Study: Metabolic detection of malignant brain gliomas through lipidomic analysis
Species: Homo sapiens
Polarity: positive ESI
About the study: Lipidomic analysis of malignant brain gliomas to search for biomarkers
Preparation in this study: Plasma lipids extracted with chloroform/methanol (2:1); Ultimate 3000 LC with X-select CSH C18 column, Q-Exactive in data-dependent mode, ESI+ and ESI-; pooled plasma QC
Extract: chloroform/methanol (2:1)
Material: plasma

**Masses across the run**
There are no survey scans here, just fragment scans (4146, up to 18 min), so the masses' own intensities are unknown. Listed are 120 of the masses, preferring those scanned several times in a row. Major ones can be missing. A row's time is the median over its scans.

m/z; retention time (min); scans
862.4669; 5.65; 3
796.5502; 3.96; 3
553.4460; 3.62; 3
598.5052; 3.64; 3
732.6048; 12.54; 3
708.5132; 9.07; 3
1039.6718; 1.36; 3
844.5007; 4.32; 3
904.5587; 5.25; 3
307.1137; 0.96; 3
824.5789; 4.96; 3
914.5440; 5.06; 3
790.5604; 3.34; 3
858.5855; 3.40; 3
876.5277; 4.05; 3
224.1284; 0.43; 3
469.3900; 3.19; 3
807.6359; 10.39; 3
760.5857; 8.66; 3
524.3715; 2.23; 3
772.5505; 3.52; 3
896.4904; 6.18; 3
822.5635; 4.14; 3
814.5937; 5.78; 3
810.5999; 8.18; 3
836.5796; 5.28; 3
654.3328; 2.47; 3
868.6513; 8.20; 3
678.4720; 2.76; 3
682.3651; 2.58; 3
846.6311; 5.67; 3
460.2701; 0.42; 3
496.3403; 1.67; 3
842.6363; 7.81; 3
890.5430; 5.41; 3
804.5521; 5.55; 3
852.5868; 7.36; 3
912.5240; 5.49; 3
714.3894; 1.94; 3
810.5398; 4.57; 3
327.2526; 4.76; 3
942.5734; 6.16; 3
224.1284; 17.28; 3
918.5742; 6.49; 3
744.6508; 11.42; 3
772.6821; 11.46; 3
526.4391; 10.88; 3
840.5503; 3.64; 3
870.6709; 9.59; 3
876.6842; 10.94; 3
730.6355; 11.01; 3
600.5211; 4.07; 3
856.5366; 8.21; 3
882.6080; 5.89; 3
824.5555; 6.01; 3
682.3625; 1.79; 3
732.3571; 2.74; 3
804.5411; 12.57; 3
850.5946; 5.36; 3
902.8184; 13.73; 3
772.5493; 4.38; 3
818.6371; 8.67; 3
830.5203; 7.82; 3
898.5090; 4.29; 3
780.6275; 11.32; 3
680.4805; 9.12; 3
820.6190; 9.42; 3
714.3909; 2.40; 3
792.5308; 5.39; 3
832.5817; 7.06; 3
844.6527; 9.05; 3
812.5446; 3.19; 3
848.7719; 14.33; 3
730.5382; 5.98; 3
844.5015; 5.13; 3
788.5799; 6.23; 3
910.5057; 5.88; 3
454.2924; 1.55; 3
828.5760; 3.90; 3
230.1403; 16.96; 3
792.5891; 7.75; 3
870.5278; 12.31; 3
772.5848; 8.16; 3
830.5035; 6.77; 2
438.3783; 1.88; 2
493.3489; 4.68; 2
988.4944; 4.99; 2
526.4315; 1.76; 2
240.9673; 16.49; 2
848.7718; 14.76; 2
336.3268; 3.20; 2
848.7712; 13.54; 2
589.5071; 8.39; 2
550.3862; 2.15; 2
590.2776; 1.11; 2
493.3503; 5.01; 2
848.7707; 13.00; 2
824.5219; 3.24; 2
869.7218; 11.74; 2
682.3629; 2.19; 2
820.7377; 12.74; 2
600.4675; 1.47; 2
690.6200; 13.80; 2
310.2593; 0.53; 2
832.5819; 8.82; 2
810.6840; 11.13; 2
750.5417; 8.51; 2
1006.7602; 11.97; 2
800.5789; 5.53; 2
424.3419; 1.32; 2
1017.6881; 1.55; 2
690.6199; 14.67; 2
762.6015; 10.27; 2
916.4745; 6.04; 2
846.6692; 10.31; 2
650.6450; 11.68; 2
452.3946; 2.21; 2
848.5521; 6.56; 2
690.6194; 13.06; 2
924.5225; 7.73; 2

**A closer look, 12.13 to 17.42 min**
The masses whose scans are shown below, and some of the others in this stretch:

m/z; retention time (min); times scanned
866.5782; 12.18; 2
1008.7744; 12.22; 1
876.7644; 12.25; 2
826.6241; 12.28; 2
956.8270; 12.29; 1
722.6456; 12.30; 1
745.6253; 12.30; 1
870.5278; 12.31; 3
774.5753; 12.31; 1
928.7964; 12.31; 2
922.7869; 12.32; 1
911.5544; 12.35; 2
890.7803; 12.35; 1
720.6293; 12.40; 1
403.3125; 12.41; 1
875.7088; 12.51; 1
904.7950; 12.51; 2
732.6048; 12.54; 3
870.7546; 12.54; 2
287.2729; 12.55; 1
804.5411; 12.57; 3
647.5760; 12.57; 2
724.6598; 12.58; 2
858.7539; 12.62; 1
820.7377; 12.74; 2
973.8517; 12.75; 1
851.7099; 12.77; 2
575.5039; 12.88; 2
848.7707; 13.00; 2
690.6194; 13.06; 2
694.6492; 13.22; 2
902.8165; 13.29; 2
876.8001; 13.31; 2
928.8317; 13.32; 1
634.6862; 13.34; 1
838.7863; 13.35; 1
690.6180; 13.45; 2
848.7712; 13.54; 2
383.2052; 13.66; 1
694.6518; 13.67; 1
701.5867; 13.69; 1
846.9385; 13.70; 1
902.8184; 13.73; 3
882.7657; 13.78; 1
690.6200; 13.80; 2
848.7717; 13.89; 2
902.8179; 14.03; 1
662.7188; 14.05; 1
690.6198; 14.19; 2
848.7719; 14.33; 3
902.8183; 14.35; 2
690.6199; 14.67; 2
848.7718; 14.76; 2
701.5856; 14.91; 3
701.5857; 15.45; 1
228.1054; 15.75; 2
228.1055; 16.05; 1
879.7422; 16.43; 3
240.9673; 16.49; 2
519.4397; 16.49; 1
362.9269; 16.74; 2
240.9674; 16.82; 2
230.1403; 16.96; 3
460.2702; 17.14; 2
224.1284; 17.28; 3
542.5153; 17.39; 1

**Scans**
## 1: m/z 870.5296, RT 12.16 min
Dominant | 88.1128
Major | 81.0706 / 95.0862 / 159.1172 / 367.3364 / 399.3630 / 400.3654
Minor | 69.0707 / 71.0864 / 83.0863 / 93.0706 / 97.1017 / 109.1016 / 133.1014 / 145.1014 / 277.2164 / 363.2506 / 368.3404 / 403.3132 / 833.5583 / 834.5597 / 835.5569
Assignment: Mass differences fit HCl to 834.5597. Fragments with one fitting formula: 159.1172 C12H15+, 145.1014 C11H13+, 133.1014 C10H13+, 109.1016 C8H13+, 97.1017 C7H13+, 95.0862 C7H11+, 93.0706 C7H9+, 88.1128 C5H14N+, 83.0863 C6H11+, 81.0706 C6H9+, 71.0864 C5H11+, 69.0707 C5H9+.

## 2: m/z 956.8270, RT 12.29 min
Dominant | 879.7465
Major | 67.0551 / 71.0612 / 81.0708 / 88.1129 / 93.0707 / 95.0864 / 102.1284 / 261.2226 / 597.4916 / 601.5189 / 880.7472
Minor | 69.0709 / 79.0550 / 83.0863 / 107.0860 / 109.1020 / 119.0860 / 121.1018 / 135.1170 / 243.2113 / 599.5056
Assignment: Fragments with one fitting formula: 135.1170 C10H15+, 121.1018 C9H13+, 119.0860 C9H11+, 109.1020 C8H13+, 107.0860 C8H11+, 102.1284 C6H16N+, 95.0864 C7H11+, 93.0707 C7H9+, 88.1129 C5H14N+, 83.0863 C6H11+, 81.0708 C6H9+, 79.0550 C6H7+, 71.0612 C3H7N2+, 69.0709 C5H9+, 67.0551 C5H7+.

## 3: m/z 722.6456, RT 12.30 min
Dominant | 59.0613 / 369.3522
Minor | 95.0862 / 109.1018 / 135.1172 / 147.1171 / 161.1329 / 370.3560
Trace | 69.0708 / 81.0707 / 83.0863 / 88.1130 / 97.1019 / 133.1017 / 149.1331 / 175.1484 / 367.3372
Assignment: Fragments with one fitting formula: 161.1329 C12H17+, 149.1331 C11H17+, 147.1171 C11H15+, 135.1172 C10H15+, 109.1018 C8H13+, 95.0862 C7H11+, 88.1130 C5H14N+, 83.0863 C6H11+, 81.0707 C6H9+, 69.0708 C5H9+, 59.0613 C2H7N2+.

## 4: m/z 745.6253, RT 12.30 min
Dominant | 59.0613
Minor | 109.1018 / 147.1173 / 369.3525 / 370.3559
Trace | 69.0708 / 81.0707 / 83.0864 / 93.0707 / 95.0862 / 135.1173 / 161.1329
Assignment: Fragments with one fitting formula: 161.1329 C12H17+, 147.1173 C11H15+, 135.1173 C10H15+, 109.1018 C8H13+, 95.0862 C7H11+, 81.0707 C6H9+, 59.0613 C2H7N2+.

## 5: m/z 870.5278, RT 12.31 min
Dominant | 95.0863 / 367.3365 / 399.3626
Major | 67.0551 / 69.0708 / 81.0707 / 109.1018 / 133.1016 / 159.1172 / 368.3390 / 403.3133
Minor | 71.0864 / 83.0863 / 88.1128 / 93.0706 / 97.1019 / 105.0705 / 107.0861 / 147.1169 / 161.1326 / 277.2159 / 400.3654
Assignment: Fragments with one fitting formula: 161.1326 C12H17+, 159.1172 C12H15+, 133.1016 C10H13+, 109.1018 C8H13+, 107.0861 C8H11+, 105.0705 C8H9+, 97.1019 C7H13+, 95.0863 C7H11+, 93.0706 C7H9+, 88.1128 C5H14N+, 83.0863 C6H11+, 81.0707 C6H9+, 71.0864 C5H11+, 69.0708 C5H9+, 67.0551 C5H7+.

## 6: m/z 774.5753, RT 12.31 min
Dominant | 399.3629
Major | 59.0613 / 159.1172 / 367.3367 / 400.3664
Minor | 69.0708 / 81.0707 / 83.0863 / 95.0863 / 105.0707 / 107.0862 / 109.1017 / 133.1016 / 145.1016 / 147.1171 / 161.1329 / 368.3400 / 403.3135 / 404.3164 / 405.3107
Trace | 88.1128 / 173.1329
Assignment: Fragments with one fitting formula: 173.1329 C13H17+, 161.1329 C12H17+, 159.1172 C12H15+, 147.1171 C11H15+, 145.1016 C11H13+, 133.1016 C10H13+, 109.1017 C8H13+, 107.0862 C8H11+, 105.0707 C8H9+, 95.0863 C7H11+, 88.1128 C5H14N+, 83.0863 C6H11+, 81.0707 C6H9+, 69.0708 C5H9+, 59.0613 C2H7N2+.

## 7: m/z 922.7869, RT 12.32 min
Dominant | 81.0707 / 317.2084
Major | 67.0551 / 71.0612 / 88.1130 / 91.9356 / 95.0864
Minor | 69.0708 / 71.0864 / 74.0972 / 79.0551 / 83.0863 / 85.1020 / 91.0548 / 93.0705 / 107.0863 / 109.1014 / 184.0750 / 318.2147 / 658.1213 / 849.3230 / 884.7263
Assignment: Tentative composition C59H104NO6+. (p = 0.80).
Peaks:
  109.1014: C8H13+
  107.0863: C8H11+
  95.0864: C7H11+
  93.0705: C7H9+
  91.0548: C7H7+
  85.1020: C6H13+
  83.0863: C6H11+
  81.0707: C6H9+
  79.0551: C6H7+
  71.0864: C5H11+
  69.0708: C5H9+
  67.0551: C5H7+

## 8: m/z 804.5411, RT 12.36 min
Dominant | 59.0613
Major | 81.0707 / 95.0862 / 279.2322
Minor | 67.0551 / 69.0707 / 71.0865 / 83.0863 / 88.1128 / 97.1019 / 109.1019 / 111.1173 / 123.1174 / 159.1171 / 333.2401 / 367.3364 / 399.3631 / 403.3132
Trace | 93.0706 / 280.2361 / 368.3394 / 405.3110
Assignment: Fragments with one fitting formula: 159.1171 C12H15+, 123.1174 C9H15+, 111.1173 C8H15+, 109.1019 C8H13+, 97.1019 C7H13+, 95.0862 C7H11+, 93.0706 C7H9+, 88.1128 C5H14N+, 83.0863 C6H11+, 81.0707 C6H9+, 71.0865 C5H11+, 69.0707 C5H9+, 67.0551 C5H7+, 59.0613 C2H7N2+.

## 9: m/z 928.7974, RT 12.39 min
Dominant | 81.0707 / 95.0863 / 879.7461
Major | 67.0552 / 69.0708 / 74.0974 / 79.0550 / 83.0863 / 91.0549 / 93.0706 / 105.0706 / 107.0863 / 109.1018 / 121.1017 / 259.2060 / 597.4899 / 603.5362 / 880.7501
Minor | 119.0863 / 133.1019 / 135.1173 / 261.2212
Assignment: Tentative composition C58H106NO7+. (p = 0.59).
Peaks:
  879.7461: C57H99O6+
  603.5362: C39H71O4+
  597.4899: C39H65O4+
  261.2212: C18H29O+
  259.2060: C18H27O+
  135.1173: C10H15+
  133.1019: C10H13+
  121.1017: C9H13+
  119.0863: C9H11+
  109.1018: C8H13+
  107.0863: C8H11+
  105.0706: C8H9+
  95.0863: C7H11+
  93.0706: C7H9+
  91.0549: C7H7+
  83.0863: C6H11+
  81.0707: C6H9+
  79.0550: C6H7+
  69.0708: C5H9+
  67.0552: C5H7+

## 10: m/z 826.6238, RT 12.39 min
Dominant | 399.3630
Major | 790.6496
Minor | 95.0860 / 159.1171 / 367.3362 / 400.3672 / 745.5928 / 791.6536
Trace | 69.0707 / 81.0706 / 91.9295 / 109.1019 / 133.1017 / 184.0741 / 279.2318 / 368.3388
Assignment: Mass differences fit HCl to 790.6496. Fragments with one fitting formula: 159.1171 C12H15+, 133.1017 C10H13+, 109.1019 C8H13+, 95.0860 C7H11+, 81.0706 C6H9+.

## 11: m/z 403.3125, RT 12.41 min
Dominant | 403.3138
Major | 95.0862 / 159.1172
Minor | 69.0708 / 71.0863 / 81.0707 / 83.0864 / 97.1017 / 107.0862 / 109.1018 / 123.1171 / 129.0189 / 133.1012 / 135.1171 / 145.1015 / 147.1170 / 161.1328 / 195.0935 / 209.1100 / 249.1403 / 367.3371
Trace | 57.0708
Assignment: Mass differences fit HCl to 367.3371. Fragments with one fitting formula: 161.1328 C12H17+, 159.1172 C12H15+, 147.1170 C11H15+, 145.1015 C11H13+, 135.1171 C10H15+, 123.1171 C9H15+, 109.1018 C8H13+, 107.0862 C8H11+, 97.1017 C7H13+, 95.0862 C7H11+, 83.0864 C6H11+, 81.0707 C6H9+, 71.0863 C5H11+, 69.0708 C5H9+, 57.0708 C4H9+. Candidate ion formulas, none certain: C28H39N2+ 0.10; C27H44Cl+ 0.09.

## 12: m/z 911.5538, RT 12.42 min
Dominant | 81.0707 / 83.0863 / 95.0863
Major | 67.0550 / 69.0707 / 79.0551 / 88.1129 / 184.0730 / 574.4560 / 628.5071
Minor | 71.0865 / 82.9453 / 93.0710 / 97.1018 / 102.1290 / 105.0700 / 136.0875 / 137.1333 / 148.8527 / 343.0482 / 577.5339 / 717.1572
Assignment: Fragments with one fitting formula: 137.1333 C10H17+, 105.0700 C8H9+, 102.1290 C6H16N+, 97.1018 C7H13+, 95.0863 C7H11+, 93.0710 C7H9+, 88.1129 C5H14N+, 83.0863 C6H11+, 81.0707 C6H9+, 79.0551 C6H7+, 71.0865 C5H11+, 69.0707 C5H9+, 67.0550 C5H7+.

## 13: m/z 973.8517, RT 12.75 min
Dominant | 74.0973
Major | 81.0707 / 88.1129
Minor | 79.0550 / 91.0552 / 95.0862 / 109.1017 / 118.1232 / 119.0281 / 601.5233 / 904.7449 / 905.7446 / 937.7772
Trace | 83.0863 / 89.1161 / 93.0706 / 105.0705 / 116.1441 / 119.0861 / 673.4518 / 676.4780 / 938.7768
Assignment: Fragments with one fitting formula: 119.0861 C9H11+, 118.1232 C6H16NO+, 116.1441 C7H18N+, 109.1017 C8H13+, 105.0705 C8H9+, 95.0862 C7H11+, 93.0706 C7H9+, 91.0552 C7H7+, 88.1129 C5H14N+, 83.0863 C6H11+, 81.0707 C6H9+, 79.0550 C6H7+, 74.0973 C4H12N+.

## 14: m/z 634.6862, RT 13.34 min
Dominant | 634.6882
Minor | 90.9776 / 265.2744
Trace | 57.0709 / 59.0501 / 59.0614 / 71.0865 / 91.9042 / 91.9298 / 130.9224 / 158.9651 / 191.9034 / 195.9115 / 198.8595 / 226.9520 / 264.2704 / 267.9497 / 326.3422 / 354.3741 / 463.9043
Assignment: Fragments with one fitting formula: 71.0865 C5H11+, 59.0614 C2H7N2+, 59.0501 C3H7O+, 57.0709 C4H9+.

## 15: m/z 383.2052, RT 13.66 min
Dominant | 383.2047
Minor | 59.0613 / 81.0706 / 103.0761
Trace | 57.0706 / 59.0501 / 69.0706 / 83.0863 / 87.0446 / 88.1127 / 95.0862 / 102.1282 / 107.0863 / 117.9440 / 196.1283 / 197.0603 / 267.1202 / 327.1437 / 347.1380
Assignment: Tentative composition C18H32NaO7+. (p = 0.72).
Peaks:
  383.2047: C18H32NaO7+ precursor
  327.1437: C14H24NaO7+ (loss of C4H8)
  267.1202: C12H20NaO5+
  107.0863: C8H11+
  103.0761: C5H11O2+
  95.0862: C7H11+
  87.0446: C4H7O2+
  83.0863: C6H11+
  81.0706: C6H9+
  69.0706: C5H9+
  59.0501: C3H7O+
  57.0706: C4H9+

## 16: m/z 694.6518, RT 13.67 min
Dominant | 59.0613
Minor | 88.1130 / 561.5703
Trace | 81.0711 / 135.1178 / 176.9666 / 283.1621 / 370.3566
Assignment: Tentative composition C47H84NO2+. This scan alone may not settle the call. Much of the strong signal is not assigned to this ion.

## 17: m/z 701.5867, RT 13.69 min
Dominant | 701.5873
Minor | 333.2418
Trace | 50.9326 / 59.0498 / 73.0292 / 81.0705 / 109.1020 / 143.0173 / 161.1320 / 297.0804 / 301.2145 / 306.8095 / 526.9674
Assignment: Fragments with one fitting formula: 109.1020 C8H13+, 81.0705 C6H9+, 73.0292 C3H5O2+, 59.0498 C3H7O+.

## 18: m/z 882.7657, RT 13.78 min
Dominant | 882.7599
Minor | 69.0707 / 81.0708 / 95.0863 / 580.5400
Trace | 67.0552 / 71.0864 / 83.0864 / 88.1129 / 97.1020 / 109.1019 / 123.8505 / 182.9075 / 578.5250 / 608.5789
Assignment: Tentative composition C55H102NaO6+.

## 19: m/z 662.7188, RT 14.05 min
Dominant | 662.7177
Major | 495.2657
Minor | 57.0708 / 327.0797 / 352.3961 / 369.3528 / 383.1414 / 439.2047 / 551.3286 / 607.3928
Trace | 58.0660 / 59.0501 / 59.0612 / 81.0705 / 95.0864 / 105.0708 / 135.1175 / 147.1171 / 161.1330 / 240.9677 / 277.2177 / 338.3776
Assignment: C45H92NO+; most likely C45H91NO as [M+H]+. No structure assigned.

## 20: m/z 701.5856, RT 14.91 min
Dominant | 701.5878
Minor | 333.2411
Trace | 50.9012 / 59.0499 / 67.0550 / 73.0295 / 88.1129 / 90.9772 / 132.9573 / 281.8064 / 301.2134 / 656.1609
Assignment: Fragments with one fitting formula: 88.1129 C5H14N+, 73.0295 C3H5O2+, 67.0550 C5H7+, 59.0499 C3H7O+.

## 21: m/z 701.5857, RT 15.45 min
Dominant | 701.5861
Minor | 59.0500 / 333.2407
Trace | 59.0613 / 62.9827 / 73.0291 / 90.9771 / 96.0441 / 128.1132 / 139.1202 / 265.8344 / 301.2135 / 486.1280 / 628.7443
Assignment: Fragments with one fitting formula: 73.0291 C3H5O2+, 59.0613 C2H7N2+, 59.0500 C3H7O+.

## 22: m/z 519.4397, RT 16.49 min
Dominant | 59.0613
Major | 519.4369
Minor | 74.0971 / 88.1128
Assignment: Composition C31H60NaO4+; not identified further. Another ion of the same compound would help confirm this. Much of the strong signal is not assigned to this ion.

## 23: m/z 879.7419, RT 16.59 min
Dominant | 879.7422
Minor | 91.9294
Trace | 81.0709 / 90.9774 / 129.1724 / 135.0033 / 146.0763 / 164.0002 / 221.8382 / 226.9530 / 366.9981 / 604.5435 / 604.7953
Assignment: Tentative composition C57H99O6+. This scan alone may not settle the call.

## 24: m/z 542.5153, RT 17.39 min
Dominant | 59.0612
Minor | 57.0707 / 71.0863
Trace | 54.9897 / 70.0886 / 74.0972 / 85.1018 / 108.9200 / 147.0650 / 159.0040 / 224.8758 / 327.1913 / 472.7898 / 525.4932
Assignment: Fragments with one fitting formula: 85.1018 C6H13+, 74.0972 C4H12N+, 71.0863 C5H11+, 59.0612 C2H7N2+, 57.0707 C4H9+.

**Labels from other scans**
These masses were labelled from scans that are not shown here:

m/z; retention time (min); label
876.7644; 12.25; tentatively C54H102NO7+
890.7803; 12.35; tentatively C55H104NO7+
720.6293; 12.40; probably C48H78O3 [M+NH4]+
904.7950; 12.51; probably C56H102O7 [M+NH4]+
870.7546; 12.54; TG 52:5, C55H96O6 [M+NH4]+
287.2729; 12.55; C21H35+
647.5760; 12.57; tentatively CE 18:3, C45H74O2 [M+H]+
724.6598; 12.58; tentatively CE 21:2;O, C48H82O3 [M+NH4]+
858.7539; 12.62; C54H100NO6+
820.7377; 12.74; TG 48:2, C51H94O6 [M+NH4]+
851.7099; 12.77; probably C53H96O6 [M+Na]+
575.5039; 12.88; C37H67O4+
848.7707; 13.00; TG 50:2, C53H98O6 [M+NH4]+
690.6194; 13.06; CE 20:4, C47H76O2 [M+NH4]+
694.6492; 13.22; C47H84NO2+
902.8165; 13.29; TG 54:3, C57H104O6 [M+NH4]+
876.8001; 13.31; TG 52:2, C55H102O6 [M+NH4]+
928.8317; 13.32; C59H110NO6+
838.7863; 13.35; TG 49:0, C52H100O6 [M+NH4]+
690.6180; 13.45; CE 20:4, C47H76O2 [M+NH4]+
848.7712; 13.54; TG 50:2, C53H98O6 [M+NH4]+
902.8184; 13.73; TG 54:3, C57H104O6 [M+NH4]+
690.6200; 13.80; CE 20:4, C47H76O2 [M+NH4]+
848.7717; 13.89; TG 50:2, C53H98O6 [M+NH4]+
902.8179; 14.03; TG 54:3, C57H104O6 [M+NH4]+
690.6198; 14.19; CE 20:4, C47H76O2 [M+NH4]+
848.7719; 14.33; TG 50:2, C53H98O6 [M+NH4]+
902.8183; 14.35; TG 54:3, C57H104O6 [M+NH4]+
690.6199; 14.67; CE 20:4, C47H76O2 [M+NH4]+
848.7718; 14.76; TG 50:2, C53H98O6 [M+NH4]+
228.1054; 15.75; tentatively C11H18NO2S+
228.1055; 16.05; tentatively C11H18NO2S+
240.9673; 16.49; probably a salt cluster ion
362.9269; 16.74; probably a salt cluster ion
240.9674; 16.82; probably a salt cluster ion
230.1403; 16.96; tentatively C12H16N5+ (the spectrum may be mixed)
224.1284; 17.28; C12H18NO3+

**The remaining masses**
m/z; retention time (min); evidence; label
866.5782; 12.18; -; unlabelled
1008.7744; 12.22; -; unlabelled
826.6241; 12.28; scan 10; unlabelled
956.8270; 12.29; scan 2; unlabelled
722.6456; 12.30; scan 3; unlabelled
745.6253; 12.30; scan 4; unlabelled
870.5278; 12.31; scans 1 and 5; unlabelled
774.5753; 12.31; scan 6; unlabelled
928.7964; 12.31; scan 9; tentatively C58H106NO7+
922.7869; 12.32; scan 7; tentatively C59H104NO6+
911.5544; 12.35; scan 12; unlabelled
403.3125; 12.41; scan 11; unlabelled
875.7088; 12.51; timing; probably [M+Na]+ of the molecule that gives 870.7546 (TG 52:5)
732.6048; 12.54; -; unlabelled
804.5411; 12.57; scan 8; unlabelled
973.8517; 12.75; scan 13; unlabelled
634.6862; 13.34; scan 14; unlabelled
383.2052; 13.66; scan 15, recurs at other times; tentatively C18H32NaO7+ (perhaps background, or a peak's tail)
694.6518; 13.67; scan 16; tentatively C47H84NO2+ (the spectrum may be mixed)
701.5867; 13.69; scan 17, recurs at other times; unlabelled (perhaps background, or a peak's tail)
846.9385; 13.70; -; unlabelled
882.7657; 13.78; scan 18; perhaps an isotope peak of C55H102NaO6+
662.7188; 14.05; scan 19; probably C45H91NO [M+H]+
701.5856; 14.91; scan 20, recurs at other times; unlabelled (perhaps background, or a peak's tail)
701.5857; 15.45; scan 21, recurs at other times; unlabelled (perhaps background, or a peak's tail)
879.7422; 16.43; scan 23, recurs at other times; tentatively C57H99O6+ (perhaps background, or a peak's tail)
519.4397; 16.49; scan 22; probably C31H60NaO4+ (the spectrum may be mixed)
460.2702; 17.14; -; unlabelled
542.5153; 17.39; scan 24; unlabelled

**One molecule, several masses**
- At 12.54 min, 2 masses probably come from one molecule, TG 52:5 (C55H96O6): 870.7546 [M+NH4]+ and 875.7088 [M+Na]+.